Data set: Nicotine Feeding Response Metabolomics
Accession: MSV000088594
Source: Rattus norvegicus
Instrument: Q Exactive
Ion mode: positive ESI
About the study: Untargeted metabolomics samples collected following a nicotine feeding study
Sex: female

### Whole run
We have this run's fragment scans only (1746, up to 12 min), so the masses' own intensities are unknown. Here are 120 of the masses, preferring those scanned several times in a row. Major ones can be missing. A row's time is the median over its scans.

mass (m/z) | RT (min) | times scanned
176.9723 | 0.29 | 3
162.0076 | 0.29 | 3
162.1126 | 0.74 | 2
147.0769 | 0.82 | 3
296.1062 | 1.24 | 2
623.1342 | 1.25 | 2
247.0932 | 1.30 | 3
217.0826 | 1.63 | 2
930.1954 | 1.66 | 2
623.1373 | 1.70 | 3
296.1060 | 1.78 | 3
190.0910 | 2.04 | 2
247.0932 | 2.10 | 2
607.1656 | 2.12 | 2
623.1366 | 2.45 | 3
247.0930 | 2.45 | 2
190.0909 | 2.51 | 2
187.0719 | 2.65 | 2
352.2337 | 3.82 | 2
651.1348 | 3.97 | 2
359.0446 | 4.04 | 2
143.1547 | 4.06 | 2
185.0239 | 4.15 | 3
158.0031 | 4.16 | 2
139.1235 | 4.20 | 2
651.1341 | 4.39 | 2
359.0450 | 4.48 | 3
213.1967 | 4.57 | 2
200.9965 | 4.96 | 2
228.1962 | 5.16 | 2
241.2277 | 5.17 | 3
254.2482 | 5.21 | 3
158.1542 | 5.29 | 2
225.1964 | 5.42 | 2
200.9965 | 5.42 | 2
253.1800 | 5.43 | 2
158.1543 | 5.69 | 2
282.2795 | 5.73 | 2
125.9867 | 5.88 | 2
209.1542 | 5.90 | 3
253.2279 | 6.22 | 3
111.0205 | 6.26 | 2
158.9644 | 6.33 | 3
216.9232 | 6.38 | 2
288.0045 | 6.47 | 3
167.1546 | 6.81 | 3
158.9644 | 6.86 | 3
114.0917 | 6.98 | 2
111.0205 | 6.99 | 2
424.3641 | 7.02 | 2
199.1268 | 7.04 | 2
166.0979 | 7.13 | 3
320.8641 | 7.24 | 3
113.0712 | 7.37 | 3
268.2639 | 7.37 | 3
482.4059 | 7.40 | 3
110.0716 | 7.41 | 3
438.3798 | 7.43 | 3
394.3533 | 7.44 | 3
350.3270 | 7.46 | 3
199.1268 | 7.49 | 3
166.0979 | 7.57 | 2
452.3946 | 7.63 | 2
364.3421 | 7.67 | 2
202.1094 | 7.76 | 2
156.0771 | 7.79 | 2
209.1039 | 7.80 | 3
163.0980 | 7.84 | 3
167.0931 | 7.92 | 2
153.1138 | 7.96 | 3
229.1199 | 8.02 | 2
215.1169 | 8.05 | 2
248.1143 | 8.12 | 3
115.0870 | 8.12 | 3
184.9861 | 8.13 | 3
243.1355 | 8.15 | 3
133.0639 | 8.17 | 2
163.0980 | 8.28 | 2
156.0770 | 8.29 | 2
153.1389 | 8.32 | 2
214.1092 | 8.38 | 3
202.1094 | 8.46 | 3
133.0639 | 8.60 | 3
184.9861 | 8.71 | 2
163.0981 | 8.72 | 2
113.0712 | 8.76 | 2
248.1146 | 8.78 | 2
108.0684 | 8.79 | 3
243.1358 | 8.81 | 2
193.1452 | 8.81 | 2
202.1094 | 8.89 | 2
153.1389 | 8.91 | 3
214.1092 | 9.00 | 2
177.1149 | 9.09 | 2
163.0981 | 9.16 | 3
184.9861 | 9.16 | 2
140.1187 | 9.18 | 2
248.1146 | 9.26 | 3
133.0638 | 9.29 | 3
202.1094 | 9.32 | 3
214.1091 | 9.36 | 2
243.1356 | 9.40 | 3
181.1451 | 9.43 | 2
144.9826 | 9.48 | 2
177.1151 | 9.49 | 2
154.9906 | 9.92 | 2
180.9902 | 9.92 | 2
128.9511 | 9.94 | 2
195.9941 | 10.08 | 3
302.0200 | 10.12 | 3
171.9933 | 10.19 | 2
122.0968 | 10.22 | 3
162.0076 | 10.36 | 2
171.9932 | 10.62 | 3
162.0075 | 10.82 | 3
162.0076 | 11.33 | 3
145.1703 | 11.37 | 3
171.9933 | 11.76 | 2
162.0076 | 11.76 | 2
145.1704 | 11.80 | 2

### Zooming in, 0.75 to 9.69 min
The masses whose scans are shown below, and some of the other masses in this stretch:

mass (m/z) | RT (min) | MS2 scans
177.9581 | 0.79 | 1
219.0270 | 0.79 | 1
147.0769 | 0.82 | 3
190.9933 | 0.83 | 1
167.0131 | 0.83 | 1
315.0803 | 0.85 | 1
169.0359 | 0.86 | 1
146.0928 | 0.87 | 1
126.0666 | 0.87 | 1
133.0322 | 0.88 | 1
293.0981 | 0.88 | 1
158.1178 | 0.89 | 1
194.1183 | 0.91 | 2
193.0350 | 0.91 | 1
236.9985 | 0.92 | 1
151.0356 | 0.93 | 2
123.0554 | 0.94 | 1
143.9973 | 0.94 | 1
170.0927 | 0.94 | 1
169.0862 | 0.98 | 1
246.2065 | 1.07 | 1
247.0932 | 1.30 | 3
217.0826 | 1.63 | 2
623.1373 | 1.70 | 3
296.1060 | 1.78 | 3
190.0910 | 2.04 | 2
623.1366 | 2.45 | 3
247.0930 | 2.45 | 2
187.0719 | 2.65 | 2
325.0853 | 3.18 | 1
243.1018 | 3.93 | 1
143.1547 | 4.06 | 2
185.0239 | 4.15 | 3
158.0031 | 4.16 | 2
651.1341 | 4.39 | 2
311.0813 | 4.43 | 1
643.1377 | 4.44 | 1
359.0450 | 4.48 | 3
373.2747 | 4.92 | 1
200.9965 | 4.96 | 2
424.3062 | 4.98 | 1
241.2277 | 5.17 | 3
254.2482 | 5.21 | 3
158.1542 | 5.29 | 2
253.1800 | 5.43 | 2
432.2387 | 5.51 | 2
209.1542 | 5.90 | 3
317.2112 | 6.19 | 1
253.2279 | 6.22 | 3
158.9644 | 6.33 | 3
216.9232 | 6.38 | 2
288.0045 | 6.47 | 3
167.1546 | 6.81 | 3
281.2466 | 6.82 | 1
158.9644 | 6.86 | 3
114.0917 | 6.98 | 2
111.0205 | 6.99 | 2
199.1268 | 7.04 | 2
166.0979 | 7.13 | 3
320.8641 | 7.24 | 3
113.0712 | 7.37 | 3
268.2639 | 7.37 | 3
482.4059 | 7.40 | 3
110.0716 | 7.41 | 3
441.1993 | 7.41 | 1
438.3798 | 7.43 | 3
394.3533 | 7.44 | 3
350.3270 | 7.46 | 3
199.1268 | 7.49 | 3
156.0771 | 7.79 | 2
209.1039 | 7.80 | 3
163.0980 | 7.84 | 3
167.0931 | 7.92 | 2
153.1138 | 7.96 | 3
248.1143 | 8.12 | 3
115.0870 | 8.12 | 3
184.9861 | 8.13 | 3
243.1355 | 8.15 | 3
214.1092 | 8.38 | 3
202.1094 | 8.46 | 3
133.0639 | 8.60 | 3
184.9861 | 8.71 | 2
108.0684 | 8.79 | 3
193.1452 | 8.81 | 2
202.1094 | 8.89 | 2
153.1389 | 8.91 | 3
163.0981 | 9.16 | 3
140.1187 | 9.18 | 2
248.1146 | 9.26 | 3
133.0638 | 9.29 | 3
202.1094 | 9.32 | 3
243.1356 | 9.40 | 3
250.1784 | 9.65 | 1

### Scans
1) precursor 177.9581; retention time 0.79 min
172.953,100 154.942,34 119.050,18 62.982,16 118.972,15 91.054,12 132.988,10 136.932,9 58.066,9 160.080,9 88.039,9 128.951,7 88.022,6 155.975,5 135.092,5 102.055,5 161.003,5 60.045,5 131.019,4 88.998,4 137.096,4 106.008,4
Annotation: Reads as inorganic or metal-containing ion.

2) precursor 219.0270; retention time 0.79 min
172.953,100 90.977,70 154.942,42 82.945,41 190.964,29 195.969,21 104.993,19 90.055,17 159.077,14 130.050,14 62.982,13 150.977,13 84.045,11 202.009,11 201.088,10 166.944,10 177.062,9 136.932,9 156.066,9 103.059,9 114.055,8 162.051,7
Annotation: Reads as inorganic or metal-containing ion.

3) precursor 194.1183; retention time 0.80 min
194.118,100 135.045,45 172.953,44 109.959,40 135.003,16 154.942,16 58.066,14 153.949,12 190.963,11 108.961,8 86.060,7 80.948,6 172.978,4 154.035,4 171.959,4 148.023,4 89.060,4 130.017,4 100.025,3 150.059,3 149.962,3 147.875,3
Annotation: The ion is C11H16NO2+. This scan alone may not settle the call.

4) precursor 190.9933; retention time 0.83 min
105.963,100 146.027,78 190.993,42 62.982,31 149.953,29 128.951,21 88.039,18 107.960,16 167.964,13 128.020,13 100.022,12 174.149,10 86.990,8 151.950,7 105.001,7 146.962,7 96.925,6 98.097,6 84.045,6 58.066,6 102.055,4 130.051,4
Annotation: Unassigned.

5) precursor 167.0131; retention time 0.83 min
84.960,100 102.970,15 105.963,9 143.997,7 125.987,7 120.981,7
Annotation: Reads as inorganic or metal-containing ion.

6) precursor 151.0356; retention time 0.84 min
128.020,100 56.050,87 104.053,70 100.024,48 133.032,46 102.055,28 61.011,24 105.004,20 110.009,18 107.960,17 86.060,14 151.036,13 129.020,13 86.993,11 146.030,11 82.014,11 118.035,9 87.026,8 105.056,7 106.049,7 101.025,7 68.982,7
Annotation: Reads as magnesium adduct ion (MgC5H7N2O2+). This scan alone may not settle the call.

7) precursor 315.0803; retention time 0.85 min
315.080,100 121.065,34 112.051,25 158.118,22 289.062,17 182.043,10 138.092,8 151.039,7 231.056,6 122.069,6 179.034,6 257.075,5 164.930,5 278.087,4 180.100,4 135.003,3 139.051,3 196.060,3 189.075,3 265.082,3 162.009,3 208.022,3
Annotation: Likely EDTA, O=C(O)CN(CCN(CC(=O)O)CC(=O)O)CC(=O)O (C10H16N2O8, [M+Na]+). Class: Carboxylic acids and derivatives. This scan alone may not settle the call.
Peak formulas, by exact mass:
121.065 C8H9O+
135.003 C2H3N2O5+
138.092 C8H12NO+
139.051 C6H7N2O2+
151.039 C8H7O3+
158.118 C8H16NO2+
179.034 C9H7O4+
180.100 C8H15NNaO2+
182.043 C6H9NNaO4+
189.075 C8H13O5+
196.060 C9H10NO4+
208.022 C7H7NNaO5+
257.075 C8H14N2NaO6+ (C2H2O2 lost)
278.087 C10H16NO8+ (NNa lost)
315.080 C10H16N2NaO8+ precursor
Ranked candidates for C10H16N2O8 [M+Na]+:
EDTA, O=C(O)CN(CCN(CC(=O)O)CC(=O)O)CC(=O)O 73%
O=CC(O)N(CCN(CC(=O)O)CC(=O)O)CC(=O)O 4%
CC(=O)ON(CCN(CC(=O)O)CC(=O)O)CC(=O)O 3%
O=COCN(CCN(CC(=O)O)CC(=O)O)CC(=O)O 3%
something else 17%

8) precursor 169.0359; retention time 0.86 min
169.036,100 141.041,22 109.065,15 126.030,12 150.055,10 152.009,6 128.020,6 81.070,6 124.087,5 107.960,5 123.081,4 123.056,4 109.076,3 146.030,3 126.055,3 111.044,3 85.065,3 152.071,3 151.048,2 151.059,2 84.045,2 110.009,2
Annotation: [M+H]+ of C5H4N4O3; best candidate, uncertain: Uric acid, O=c1[nH]c(=O)c2[nH]c(O)nc2[nH]1.

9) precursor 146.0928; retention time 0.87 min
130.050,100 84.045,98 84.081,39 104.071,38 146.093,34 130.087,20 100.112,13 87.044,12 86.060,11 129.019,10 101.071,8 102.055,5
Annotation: Ion C5H12N3O2+, likely [M+H]+ of C5H11N3O2; structure open.

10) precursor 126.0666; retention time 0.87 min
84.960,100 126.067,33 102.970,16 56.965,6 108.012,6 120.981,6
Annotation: Ion formula probably C5H8N3O+. Possibly formed in the source. Much of the strong signal is not assigned to this ion.

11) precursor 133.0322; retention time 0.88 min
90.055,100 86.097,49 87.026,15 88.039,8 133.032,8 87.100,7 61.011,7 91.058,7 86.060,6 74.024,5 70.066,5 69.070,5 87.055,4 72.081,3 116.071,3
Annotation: Neutral losses: CH2O2 to 87.026.

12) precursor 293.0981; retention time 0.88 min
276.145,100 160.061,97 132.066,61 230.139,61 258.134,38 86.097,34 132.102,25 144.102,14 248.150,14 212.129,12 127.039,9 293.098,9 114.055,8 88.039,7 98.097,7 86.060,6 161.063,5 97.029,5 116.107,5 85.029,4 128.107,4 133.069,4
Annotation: Likely EDTA, O=C(O)CN(CCN(CC(=O)O)CC(=O)O)CC(=O)O (C10H16N2O8, [M+H]+). Class: Carboxylic acids and derivatives.
Peak formulas, by exact mass:
85.029 C4H5O2+
86.060 C4H8NO+
86.097 C5H12N+
88.039 C3H6NO2+
97.029 C5H5O2+
98.097 C6H12N+
114.055 C5H8NO2+
116.107 C6H14NO+
127.039 C6H7O3+
132.066 C5H10NO3+
132.102 C6H14NO2+
144.102 C7H14NO2+
160.061 C6H10NO4+
293.098 C10H17N2O8+ precursor
Ranked candidates for C10H16N2O8 [M+H]+:
EDTA, O=C(O)CN(CCN(CC(=O)O)CC(=O)O)CC(=O)O 84%
something else 16%

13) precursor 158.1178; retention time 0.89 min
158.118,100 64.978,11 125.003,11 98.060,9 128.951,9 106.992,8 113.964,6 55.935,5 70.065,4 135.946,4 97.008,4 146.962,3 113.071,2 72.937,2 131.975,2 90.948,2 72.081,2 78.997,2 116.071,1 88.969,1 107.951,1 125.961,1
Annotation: Ion formula probably C8H16NO2+.

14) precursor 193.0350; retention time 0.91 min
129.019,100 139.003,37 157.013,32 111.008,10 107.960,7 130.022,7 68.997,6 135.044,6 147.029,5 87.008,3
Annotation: C6H8O7, seen as [M+H]+. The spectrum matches Citric acid, O=C(O)CC(O)(CC(=O)O)C(=O)O (MSI level 2). Regioisomers cannot be ruled out by MS2. Belongs to Carboxylic acids and derivatives.
Peak formulas, by exact mass:
68.997 C3HO2+
111.008 C5H3O3+
129.019 C5H5O4+ (CH2O2 + H2O lost)
147.029 C5H7O5+ (CH2O2 lost)
157.013 C6H5O5+ (2 H2O lost)

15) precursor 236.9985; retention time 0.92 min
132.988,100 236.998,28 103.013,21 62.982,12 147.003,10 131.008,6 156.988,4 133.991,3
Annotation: Appears at about the same time as scan 14, and together they fit one molecule, C6H8O7, as [M+H]+ there and [M+2Na-H]+ here. From this scan alone: Reads as inorganic or metal-containing ion. This scan alone may not settle the call.

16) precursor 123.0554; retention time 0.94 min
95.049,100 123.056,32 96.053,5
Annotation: The ion is C6H7N2O+.

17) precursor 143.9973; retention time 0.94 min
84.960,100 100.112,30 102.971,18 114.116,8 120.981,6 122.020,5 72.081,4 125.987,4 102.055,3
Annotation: Reads as calcium adduct ion (CaC4H5N2Na+). This scan alone may not settle the call.

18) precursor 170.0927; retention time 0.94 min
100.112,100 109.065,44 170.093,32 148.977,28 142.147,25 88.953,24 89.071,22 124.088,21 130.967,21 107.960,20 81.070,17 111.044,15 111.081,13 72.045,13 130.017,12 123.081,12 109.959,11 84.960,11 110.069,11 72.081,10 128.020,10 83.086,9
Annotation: Ion C7H12N3O2+, likely [M+H]+ of C7H11N3O2; structure open. Much of the strong signal is not assigned to this ion.

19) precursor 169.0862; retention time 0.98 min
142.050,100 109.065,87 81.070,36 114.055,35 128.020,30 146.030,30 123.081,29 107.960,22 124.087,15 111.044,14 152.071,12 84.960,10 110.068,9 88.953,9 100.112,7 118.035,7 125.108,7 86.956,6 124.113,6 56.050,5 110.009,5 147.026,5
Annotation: The ion is C9H13O3+. Much of the strong signal is not assigned to this ion.

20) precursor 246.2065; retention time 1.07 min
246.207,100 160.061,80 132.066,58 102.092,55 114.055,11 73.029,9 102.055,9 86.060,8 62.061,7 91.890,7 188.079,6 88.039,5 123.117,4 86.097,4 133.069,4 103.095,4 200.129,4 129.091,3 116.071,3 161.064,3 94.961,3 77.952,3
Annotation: The ion is C13H28NO3+. This scan alone may not settle the call.
Peak formulas, by exact mass:
62.061 C2H8NO+
73.029 C3H5O2+
86.060 C4H8NO+
86.097 C5H12N+
88.039 C3H6NO2+
102.055 C4H8NO2+
102.092 C5H12NO+
114.055 C5H8NO2+
116.071 C5H10NO2+
123.117 C9H15+
129.091 C7H13O2+
132.066 C5H10NO3+
246.207 C13H28NO3+ precursor

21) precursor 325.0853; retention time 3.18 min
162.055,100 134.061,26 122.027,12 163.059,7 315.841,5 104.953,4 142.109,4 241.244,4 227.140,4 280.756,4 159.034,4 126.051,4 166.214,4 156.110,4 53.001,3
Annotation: Candidate ion formulas, none certain: C14H17N2O5S+, score 0.16.

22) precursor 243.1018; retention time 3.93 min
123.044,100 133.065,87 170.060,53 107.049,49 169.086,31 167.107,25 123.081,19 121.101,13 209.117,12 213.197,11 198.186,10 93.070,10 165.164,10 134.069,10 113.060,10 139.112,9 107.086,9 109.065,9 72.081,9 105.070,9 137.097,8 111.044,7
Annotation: [M+H]+ of C15H14O3; best candidate, uncertain: Equol, Oc1ccc(C2COc3cc(O)ccc3C2)cc1.
Peak formulas, by exact mass:
93.070 C7H9+
105.070 C8H9+
107.049 C7H7O+
107.086 C8H11+
109.065 C7H9O+
111.044 C6H7O2+
113.060 C6H9O2+
123.044 C7H7O2+
123.081 C8H11O+
133.065 C9H9O+
Ranked candidates for C15H14O3 [M+H]+:
Equol, Oc1ccc(C2COc3cc(O)ccc3C2)cc1 66%
7,4'-Dihydroxyflavan, Oc1ccc(C2CCc3ccc(O)cc3O2)cc1 18%
something else 16%

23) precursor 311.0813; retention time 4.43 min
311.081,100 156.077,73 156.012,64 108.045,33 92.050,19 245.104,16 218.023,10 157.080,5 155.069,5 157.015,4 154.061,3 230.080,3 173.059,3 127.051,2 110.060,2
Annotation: C12H14N4O4S, seen as [M+H]+. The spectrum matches Sulfadimethoxine, COc1cc(NS(=O)(=O)c2ccc(N)cc2)nc(OC)n1 (MSI level 2). Ambiguous: Sulfadoxine (COc1ncnc(NS(=O)(=O)c2ccc(N)cc2)c1OC) fits too. Belongs to Benzenoids / Benzene and substituted derivatives.
Peak formulas, by exact mass:
92.050 C6H6N+
108.045 C6H6NO+
110.060 C6H8NO+
127.051 C5H7N2O2+
154.061 C6H8N3O2+
156.012 C6H6NO2S+
156.077 C6H10N3O2+
218.023 C6H8N3O4S+ (C6H7N lost)
245.104 C12H13N4O2+ (H2O2S lost)
311.081 C12H15N4O4S+ precursor

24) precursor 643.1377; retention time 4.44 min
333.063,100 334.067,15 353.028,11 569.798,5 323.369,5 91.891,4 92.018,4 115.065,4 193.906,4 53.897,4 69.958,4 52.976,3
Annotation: Appears at about the same time as scan 23, and together they fit one molecule, C12H14N4O4S, as [M+H]+ there and [2M+Na]+ here. Likely Sulfadimethoxine, COc1cc(NS(=O)(=O)c2ccc(N)cc2)nc(OC)n1 (C12H14N4O4S, [2M+Na]+). Class: Benzene and substituted derivatives. This ion alone may not settle the call.

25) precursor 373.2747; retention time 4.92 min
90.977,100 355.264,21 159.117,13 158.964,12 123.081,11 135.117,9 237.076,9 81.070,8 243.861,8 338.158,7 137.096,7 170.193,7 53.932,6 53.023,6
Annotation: Ion formula probably C24H37O3+. Much of the strong signal is not assigned to this ion.

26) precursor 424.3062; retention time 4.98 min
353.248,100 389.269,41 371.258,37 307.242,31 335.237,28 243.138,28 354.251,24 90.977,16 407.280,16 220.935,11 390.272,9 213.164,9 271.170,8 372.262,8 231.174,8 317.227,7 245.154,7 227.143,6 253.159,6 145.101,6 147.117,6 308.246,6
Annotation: Likely 3-alpha-7-beta-12-keto, CC(CCC(=O)O)C1CCC2C3C(O)CC4CC(O)CCC4(C)C3CC(=O)C12C (C24H38O5, [M+NH4]+). Class: Steroids and steroid derivatives.
Peak formulas, by exact mass:
145.101 C11H13+
147.117 C11H15+
213.164 C16H21+
227.143 C16H19O+
231.174 C16H23O+
307.242 C23H31+
335.237 C24H31O+
353.248 C24H33O2+
371.258 C24H35O3+ (2 H2O + NH3 lost)
389.269 C24H37O4+ (H2O + NH3 lost)
407.280 C24H39O5+ (NH3 lost)
Ranked candidates for C24H38O5 [M+NH4]+:
3-alpha-7-beta-12-keto, CC(CCC(=O)O)C1CCC2C3C(O)CC4CC(O)CCC4(C)C3CC(=O)C12C 80%
something else 20%

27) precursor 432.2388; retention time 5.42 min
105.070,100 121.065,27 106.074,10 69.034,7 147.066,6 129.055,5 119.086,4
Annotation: Ion formula probably C24H34NO6+.
Peak formulas, by exact mass:
69.034 C4H5O+
105.070 C8H9+
121.065 C8H9O+
129.055 C6H9O3+
147.066 C6H11O4+

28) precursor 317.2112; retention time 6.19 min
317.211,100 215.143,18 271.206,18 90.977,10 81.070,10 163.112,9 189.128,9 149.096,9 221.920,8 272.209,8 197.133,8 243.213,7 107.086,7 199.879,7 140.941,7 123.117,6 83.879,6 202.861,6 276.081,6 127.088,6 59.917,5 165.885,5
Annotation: The ion is C20H29O3+.
Peak formulas, by exact mass:
81.070 C6H9+
107.086 C8H11+
123.117 C9H15+
149.096 C10H13O+
163.112 C11H15O+
189.128 C13H17O+
197.133 C15H17+
215.143 C15H19O+
271.206 C19H27O+ (CH2O2 lost)
317.211 C20H29O3+ precursor

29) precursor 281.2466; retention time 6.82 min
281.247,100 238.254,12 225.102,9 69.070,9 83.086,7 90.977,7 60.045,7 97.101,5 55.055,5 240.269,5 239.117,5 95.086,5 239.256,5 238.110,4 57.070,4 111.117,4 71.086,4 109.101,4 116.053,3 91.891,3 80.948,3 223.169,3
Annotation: Ion formula probably C18H33O2+.

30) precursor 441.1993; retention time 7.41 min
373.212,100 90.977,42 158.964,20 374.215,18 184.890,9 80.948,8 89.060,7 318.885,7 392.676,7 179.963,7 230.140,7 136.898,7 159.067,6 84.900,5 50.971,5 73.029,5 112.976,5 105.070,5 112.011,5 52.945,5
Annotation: Low-mass fragments fit 159.067 C8H7N4+, 105.070 C8H9+, 89.060 C4H9O2+, 73.029 C3H5O2+.

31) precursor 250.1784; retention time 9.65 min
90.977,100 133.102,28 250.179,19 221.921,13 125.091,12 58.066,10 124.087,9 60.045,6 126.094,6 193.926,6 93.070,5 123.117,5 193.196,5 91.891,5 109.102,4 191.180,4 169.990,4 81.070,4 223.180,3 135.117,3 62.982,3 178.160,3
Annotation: Low-mass fragments fit 123.117 C9H15+, 60.045 C2H6NO+, 58.066 C3H8N+.

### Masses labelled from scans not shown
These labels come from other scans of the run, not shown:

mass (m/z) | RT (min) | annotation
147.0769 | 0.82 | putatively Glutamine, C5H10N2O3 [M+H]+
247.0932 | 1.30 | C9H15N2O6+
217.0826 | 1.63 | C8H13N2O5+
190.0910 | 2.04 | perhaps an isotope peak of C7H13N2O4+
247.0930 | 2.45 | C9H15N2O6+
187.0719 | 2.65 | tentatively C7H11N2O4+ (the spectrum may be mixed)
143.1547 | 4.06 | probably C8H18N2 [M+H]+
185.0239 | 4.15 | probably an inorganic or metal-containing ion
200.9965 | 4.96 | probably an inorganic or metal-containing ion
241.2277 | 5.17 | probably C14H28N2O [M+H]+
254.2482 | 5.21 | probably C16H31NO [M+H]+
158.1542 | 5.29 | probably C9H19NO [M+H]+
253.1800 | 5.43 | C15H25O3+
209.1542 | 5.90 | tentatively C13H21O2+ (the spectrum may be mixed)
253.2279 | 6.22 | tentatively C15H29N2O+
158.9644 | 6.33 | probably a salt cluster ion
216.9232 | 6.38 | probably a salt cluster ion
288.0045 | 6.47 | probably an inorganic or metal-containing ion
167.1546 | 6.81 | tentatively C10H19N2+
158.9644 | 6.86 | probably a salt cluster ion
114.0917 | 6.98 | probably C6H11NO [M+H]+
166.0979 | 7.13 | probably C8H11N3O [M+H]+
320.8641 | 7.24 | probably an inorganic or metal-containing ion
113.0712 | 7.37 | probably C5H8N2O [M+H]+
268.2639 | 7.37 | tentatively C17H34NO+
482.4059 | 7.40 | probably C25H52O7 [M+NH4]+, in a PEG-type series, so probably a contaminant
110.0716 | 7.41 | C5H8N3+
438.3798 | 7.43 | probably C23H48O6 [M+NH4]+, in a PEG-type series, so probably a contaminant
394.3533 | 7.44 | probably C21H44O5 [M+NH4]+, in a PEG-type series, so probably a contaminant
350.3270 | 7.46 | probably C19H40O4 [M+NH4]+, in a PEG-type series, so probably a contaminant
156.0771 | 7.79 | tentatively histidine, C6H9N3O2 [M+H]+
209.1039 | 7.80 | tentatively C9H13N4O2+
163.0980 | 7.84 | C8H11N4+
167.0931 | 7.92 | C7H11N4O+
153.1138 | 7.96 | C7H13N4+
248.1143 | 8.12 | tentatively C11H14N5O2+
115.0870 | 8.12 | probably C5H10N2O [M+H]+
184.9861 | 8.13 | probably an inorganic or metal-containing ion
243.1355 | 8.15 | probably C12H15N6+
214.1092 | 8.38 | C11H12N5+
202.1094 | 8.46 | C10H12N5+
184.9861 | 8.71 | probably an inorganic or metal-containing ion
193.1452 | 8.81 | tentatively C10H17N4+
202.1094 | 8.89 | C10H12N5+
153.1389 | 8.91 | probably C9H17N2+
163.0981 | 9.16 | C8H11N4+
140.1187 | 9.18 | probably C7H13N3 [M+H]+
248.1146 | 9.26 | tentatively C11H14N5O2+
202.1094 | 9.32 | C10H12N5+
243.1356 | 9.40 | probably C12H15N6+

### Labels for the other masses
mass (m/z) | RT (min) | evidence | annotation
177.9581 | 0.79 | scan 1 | probably an inorganic or metal-containing ion
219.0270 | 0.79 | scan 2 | probably an inorganic or metal-containing ion
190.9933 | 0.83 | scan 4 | unlabelled
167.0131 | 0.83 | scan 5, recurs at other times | probably an inorganic or metal-containing ion (perhaps background, or a peak's tail)
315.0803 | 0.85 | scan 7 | likely EDTA, C10H16N2O8 [M+Na]+, usually a lab contaminant
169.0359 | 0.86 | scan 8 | tentatively Uric acid, C5H4N4O3 [M+H]+
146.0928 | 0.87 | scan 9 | probably C5H11N3O2 [M+H]+
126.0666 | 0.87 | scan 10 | tentatively C5H8N3O+ (the spectrum may be mixed)
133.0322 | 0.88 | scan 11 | unlabelled
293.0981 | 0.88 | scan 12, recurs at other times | likely EDTA, C10H16N2O8 [M+H]+, usually a lab contaminant (perhaps background, or a peak's tail)
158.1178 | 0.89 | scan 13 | tentatively C8H16NO2+
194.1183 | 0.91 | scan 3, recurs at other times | probably C11H16NO2+ (perhaps background, or a peak's tail)
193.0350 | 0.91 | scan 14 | putatively Citric acid, C6H8O7 [M+H]+
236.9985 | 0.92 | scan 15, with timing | probably [M+2Na-H]+ of the molecule that gives 193.0350 (putatively Citric acid)
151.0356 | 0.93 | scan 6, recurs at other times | probably a magnesium adduct ion (perhaps background, or a peak's tail)
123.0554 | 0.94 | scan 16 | probably C6H7N2O+
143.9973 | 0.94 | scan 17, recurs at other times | probably a calcium adduct ion (perhaps background, or a peak's tail)
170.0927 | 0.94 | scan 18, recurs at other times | probably C7H11N3O2 [M+H]+ (the spectrum may be mixed) (perhaps background, or a peak's tail)
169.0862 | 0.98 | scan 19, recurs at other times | probably C9H13O3+ (the spectrum may be mixed) (perhaps background, or a peak's tail)
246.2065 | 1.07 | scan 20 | probably C13H28NO3+
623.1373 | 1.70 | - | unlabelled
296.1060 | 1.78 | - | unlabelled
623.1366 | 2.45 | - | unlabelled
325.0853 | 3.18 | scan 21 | unlabelled
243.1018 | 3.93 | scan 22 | tentatively Equol, C15H14O3 [M+H]+
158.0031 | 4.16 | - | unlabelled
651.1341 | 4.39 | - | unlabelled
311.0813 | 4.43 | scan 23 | putatively Sulfadimethoxine or an isomer, C12H14N4O4S [M+H]+, often an added standard
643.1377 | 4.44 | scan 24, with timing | probably [2M+Na]+ of the molecule that gives 311.0813 (putatively Sulfadimethoxine or an isomer), often an added standard
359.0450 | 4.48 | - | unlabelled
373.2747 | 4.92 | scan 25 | tentatively C24H37O3+ (the spectrum may be mixed)
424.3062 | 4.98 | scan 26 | likely 3-alpha-7-beta-12-keto, C24H38O5 [M+NH4]+
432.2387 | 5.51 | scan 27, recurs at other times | tentatively C24H34NO6+ (perhaps background, or a peak's tail)
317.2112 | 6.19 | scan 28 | C20H29O3+
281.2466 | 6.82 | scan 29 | tentatively C18H33O2+
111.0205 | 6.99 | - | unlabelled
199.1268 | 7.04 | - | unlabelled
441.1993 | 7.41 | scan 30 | unlabelled
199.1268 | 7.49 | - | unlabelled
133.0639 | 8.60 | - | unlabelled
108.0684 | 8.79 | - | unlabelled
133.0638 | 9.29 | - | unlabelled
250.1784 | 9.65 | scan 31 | unlabelled

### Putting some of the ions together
- At 0.91 min, 2 masses probably come from one molecule, putatively Citric acid (C6H8O7): 193.0350 [M+H]+ and 236.9985 [M+2Na-H]+.
- At 4.43 min, 2 masses probably come from one molecule, putatively Sulfadimethoxine or an isomer (C12H14N4O4S), often an added standard: 311.0813 [M+H]+ and 643.1377 [2M+Na]+.